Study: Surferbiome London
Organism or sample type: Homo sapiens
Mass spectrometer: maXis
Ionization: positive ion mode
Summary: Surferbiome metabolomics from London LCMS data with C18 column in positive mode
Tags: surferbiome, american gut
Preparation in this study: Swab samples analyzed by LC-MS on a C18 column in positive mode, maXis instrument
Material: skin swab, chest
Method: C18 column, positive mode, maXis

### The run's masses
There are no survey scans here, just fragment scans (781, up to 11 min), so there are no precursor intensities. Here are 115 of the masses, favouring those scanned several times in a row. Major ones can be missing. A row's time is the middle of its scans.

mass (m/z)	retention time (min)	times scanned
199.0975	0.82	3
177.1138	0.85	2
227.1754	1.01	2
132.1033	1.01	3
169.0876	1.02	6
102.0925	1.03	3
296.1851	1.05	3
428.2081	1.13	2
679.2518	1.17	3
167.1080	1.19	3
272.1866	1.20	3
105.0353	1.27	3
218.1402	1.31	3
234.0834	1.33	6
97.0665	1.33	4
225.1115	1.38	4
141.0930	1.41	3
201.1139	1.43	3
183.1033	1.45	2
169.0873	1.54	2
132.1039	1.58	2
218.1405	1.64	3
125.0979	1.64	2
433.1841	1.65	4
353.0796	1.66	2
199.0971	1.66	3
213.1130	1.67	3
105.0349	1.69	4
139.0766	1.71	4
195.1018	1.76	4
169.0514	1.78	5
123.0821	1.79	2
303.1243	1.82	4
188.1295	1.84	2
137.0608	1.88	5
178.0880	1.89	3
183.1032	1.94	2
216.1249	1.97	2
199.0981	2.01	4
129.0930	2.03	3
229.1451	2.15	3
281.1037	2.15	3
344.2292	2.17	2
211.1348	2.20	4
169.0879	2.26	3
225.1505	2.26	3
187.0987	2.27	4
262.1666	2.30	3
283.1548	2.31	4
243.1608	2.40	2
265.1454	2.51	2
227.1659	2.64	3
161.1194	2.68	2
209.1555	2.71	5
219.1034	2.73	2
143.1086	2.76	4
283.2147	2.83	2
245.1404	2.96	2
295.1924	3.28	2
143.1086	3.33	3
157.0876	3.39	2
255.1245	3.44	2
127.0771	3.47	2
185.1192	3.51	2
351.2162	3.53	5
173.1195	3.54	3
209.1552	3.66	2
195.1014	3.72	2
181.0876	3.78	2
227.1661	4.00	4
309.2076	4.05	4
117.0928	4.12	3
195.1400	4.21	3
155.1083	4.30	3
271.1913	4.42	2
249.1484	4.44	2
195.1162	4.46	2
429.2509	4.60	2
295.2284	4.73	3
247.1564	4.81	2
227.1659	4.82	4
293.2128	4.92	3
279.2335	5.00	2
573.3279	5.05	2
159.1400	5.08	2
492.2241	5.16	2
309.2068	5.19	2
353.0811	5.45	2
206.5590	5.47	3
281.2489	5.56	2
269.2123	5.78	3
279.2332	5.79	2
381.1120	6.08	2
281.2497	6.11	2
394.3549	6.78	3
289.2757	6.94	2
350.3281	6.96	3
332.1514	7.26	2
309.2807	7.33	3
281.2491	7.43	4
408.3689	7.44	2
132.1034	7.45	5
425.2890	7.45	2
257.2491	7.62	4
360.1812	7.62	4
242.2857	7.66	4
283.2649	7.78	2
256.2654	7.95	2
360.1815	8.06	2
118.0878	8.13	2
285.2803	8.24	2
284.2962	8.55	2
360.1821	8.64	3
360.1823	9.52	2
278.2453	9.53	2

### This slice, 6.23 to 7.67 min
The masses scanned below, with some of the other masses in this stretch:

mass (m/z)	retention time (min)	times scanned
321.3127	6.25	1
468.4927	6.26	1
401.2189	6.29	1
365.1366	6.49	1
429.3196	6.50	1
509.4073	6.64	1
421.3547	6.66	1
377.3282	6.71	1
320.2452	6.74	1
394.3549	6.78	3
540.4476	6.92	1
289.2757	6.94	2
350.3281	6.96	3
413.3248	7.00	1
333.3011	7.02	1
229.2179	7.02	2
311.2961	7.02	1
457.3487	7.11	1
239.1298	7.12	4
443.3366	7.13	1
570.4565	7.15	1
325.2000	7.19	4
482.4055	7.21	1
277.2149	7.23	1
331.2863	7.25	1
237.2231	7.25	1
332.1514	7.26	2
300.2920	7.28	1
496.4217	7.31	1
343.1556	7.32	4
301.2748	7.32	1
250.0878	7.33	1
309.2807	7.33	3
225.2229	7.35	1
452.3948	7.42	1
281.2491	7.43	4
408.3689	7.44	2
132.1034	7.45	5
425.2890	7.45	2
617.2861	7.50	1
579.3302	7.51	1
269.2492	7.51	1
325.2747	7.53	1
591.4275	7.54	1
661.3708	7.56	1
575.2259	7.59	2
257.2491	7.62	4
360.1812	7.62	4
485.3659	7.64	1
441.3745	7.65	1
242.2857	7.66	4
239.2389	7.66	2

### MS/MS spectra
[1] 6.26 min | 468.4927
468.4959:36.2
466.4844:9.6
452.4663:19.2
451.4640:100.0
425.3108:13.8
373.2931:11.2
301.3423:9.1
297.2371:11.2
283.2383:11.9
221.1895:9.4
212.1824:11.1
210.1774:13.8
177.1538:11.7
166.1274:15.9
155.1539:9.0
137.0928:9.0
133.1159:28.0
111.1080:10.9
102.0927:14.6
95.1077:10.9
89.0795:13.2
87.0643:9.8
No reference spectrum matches. No confident formula. Losses from the precursor: NH3 to 451.4640. By mass alone: 155.1539 C9H19N2+.

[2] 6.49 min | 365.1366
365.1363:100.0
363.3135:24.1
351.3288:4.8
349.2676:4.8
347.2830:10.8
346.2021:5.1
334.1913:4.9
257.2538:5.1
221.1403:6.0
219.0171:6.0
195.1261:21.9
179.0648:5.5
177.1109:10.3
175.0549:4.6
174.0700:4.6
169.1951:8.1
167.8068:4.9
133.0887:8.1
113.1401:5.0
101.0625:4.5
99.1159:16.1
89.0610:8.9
Ion formula C20H22NaO5+; adduct and structure open. Another ion of the same compound would help confirm this.

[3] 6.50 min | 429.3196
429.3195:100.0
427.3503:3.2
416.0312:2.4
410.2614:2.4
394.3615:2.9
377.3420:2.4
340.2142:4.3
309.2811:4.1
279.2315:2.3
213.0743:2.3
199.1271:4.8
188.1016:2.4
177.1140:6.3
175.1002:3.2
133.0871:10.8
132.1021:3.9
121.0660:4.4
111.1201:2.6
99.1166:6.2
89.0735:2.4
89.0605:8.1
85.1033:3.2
Best ion formula, uncertain: C22H46NaO6+. Another ion of the same compound would help confirm this.

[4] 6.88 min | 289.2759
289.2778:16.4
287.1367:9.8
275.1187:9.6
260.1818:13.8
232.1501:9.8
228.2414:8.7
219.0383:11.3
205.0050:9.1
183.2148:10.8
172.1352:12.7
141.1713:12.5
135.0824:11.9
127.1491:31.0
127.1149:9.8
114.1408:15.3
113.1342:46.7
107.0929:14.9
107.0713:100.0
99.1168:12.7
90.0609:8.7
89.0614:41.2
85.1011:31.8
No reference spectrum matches. No confident formula. By mass alone: 85.1011 C6H13+.

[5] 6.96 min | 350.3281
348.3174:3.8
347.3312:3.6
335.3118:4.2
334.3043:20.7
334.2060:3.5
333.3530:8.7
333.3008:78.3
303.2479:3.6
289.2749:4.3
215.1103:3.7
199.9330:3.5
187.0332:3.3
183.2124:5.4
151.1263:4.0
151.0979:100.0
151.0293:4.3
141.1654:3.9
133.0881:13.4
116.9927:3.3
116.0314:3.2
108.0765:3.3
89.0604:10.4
Best ion formula, uncertain: C19H44NO4+. This scan alone may not settle the call.

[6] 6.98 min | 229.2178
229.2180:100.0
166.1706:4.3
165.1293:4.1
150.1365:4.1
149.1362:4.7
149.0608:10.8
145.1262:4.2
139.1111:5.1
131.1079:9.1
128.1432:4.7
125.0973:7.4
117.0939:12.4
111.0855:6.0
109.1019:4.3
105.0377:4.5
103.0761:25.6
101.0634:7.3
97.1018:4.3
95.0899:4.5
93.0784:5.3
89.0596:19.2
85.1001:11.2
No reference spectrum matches. No confident formula. By mass alone: 97.1018 C7H13+, 89.0596 C4H9O2+. Often a marker: 89.0596 (polyethylene glycol unit); isomers are possible.

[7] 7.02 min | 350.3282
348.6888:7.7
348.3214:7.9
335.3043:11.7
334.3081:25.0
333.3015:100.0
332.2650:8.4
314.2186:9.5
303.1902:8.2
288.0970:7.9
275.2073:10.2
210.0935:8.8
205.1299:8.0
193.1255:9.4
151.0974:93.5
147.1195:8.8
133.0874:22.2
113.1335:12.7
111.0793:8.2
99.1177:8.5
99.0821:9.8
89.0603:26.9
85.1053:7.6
Best ion formula, uncertain: C19H44NO4+. This scan alone may not settle the call.

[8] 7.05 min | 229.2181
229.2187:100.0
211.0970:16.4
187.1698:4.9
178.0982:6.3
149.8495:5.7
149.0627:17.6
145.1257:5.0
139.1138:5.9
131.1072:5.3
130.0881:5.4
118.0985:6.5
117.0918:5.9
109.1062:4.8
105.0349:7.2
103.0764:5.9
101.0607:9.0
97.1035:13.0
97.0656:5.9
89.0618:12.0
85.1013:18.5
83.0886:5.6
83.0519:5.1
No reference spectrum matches. No confident formula. Losses from the precursor: C3H6 to 187.1698. By mass alone: 85.1013 C6H13+.

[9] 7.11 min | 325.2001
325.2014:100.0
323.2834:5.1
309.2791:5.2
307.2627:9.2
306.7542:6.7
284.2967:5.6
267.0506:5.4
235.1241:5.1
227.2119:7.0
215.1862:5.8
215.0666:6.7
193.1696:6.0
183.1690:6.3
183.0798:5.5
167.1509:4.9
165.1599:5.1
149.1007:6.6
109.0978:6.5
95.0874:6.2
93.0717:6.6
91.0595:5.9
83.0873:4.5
Best ion formula, uncertain: C18H29O5+. The call may need more than this one scan.

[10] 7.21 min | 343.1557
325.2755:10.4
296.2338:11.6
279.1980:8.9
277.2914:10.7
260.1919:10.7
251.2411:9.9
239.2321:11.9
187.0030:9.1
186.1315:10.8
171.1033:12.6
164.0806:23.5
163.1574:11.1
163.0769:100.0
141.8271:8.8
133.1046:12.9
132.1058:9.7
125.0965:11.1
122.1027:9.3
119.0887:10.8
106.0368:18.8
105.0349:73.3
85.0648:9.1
Best ion formula, uncertain: C20H23O5+.

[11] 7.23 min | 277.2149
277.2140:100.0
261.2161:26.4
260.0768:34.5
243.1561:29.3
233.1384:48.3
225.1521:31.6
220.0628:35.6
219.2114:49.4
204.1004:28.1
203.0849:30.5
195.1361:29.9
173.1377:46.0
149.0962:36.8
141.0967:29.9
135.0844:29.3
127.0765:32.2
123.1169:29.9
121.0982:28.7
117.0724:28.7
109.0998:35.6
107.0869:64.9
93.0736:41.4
Best ion formula, uncertain: C16H30NaO2+. Another ion of the same compound would help confirm this.

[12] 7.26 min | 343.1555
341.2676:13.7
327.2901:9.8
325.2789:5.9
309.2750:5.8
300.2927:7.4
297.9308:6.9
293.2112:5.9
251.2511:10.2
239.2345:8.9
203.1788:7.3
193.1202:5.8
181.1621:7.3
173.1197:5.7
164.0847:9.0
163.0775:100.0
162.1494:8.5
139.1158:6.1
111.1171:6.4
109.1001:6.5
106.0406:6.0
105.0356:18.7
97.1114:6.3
Best ion formula, uncertain: C20H23O5+. Some main peaks are unassigned, so the spectrum may be mixed.

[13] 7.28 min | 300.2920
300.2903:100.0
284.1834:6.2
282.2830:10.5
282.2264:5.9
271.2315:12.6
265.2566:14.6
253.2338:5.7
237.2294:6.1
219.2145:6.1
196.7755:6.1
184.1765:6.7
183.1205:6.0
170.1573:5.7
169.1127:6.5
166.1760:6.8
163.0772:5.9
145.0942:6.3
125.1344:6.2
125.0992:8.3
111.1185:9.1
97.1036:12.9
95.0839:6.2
Best ion formula, uncertain: C18H38NO2+. This scan alone may not settle the call.

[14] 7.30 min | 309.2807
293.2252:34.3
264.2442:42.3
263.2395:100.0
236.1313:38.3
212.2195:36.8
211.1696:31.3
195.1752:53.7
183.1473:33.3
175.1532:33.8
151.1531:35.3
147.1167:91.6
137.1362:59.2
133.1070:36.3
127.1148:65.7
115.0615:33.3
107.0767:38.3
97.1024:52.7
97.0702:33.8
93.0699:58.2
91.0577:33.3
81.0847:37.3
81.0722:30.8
Best ion formula, uncertain: C20H37O2+. This scan alone may not settle the call. Some main peaks are unassigned, so the spectrum may be mixed.

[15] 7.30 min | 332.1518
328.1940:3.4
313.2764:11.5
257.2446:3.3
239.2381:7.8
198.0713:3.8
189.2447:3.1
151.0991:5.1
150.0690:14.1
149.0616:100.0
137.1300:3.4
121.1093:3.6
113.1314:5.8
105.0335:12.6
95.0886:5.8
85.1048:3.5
Best ion formula, uncertain: C18H22NO5+. This scan alone may not settle the call. Some main peaks are unassigned, so the spectrum may be mixed.

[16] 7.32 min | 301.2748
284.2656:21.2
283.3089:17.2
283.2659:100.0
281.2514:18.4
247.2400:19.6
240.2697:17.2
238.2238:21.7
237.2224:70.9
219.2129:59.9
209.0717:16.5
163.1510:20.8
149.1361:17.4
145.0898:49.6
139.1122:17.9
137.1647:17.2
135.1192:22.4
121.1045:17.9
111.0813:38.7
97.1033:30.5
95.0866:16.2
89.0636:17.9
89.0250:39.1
Best ion formula, uncertain: C18H37O3+. Some main peaks are unassigned, so the spectrum may be mixed.

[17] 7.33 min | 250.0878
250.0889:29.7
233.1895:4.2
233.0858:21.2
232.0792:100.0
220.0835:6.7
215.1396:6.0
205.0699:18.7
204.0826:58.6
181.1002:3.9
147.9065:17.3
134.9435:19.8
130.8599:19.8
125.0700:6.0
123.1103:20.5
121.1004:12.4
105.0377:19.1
Best ion formula, uncertain: C16H12NO2+. This scan alone may not settle the call.

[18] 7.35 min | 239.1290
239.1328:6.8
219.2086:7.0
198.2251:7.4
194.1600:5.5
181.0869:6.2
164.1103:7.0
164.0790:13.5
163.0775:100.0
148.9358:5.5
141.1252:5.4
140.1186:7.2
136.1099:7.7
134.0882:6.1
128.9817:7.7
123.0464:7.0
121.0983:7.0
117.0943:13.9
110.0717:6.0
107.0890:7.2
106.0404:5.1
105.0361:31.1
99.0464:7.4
Best ion formula, uncertain: C13H19O4+. This scan alone may not settle the call. Some main peaks are unassigned, so the spectrum may be mixed.

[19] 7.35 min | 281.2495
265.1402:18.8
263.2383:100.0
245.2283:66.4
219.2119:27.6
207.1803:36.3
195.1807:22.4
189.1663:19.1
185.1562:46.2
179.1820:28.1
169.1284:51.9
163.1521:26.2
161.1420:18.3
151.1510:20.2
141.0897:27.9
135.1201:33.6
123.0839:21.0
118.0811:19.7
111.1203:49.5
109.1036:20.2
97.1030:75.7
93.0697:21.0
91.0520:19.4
Best ion formula, uncertain: C18H33O2+. Some main peaks are unassigned, so the spectrum may be mixed.

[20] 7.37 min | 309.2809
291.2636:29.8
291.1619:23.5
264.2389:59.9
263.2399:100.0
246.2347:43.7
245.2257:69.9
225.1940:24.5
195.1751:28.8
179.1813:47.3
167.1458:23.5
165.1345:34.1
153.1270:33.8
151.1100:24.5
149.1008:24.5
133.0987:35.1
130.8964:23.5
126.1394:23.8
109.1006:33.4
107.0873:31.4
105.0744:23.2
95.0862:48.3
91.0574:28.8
Ion formula C20H37O2+; adduct and structure open. This scan alone may not settle the call. Some main peaks are unassigned, so the spectrum may be mixed.

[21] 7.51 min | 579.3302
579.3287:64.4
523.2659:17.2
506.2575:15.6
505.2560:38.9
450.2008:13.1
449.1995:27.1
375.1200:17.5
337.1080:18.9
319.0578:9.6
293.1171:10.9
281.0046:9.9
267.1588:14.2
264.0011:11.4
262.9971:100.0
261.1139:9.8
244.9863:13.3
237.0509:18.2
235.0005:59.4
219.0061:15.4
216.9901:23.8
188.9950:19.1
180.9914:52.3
Best ion formula, uncertain: C28H52O10P+.

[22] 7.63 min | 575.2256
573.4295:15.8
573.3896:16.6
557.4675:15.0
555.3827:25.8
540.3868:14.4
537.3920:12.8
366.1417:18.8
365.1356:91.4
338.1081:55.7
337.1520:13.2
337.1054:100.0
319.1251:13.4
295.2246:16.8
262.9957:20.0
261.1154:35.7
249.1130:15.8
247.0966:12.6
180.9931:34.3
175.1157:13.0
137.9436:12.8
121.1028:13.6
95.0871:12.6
Best ion formula, uncertain: C31H36NaO9+. This scan alone may not settle the call. Some main peaks are unassigned, so the spectrum may be mixed.

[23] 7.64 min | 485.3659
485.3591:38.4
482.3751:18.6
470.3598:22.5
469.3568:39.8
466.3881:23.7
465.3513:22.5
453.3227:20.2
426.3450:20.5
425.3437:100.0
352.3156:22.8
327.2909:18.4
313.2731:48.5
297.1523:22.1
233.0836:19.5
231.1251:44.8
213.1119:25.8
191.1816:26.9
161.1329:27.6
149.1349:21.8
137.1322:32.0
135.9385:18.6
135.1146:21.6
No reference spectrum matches. No confident formula. Losses from the precursor: C2H4O2 to 425.3437. By mass alone: 137.1322 C10H17+.

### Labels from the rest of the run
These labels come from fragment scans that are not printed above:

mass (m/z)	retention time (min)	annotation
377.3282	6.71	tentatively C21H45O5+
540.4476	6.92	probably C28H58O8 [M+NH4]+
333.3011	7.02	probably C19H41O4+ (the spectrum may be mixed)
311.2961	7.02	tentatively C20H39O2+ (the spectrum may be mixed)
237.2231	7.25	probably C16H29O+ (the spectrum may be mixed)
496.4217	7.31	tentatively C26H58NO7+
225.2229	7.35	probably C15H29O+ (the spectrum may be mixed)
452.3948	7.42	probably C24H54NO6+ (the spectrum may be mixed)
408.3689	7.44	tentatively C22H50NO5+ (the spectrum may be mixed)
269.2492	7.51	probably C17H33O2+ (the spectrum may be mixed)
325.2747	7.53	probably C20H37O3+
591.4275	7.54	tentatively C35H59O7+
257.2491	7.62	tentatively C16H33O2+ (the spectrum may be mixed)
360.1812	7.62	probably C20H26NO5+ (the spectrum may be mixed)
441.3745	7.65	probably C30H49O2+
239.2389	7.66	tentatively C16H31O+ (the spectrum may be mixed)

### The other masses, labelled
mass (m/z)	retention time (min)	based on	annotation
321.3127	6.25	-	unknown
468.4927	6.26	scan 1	unknown
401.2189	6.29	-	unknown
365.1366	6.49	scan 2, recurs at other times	probably C20H22NaO5+ (perhaps background, or a peak's tail)
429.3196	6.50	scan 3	tentatively C22H46NaO6+
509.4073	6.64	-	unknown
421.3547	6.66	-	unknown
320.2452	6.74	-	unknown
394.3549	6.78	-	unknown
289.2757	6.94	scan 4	unknown
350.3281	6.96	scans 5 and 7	tentatively C19H44NO4+
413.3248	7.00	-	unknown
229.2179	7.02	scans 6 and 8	unknown
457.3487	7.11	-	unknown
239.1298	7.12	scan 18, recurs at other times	tentatively C13H19O4+ (the spectrum may be mixed) (perhaps background, or a peak's tail)
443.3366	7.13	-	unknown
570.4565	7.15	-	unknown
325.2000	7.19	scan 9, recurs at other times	tentatively C18H29O5+ (perhaps background, or a peak's tail)
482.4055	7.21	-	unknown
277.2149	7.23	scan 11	tentatively C16H30NaO2+
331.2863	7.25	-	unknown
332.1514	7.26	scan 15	tentatively C18H22NO5+ (the spectrum may be mixed)
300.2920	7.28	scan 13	tentatively C18H38NO2+
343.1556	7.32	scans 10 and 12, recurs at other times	tentatively C20H23O5+ (perhaps background, or a peak's tail)
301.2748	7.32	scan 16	tentatively C18H37O3+ (the spectrum may be mixed)
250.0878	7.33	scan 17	tentatively C16H12NO2+
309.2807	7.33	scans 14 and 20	tentatively C20H37O2+ (the spectrum may be mixed)
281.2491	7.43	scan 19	tentatively C18H33O2+ (the spectrum may be mixed)
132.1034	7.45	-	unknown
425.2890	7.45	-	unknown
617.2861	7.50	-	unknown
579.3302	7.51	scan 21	tentatively C28H52O10P+
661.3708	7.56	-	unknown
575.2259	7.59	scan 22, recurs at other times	tentatively C31H36NaO9+ (the spectrum may be mixed) (perhaps background, or a peak's tail)
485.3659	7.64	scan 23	unknown
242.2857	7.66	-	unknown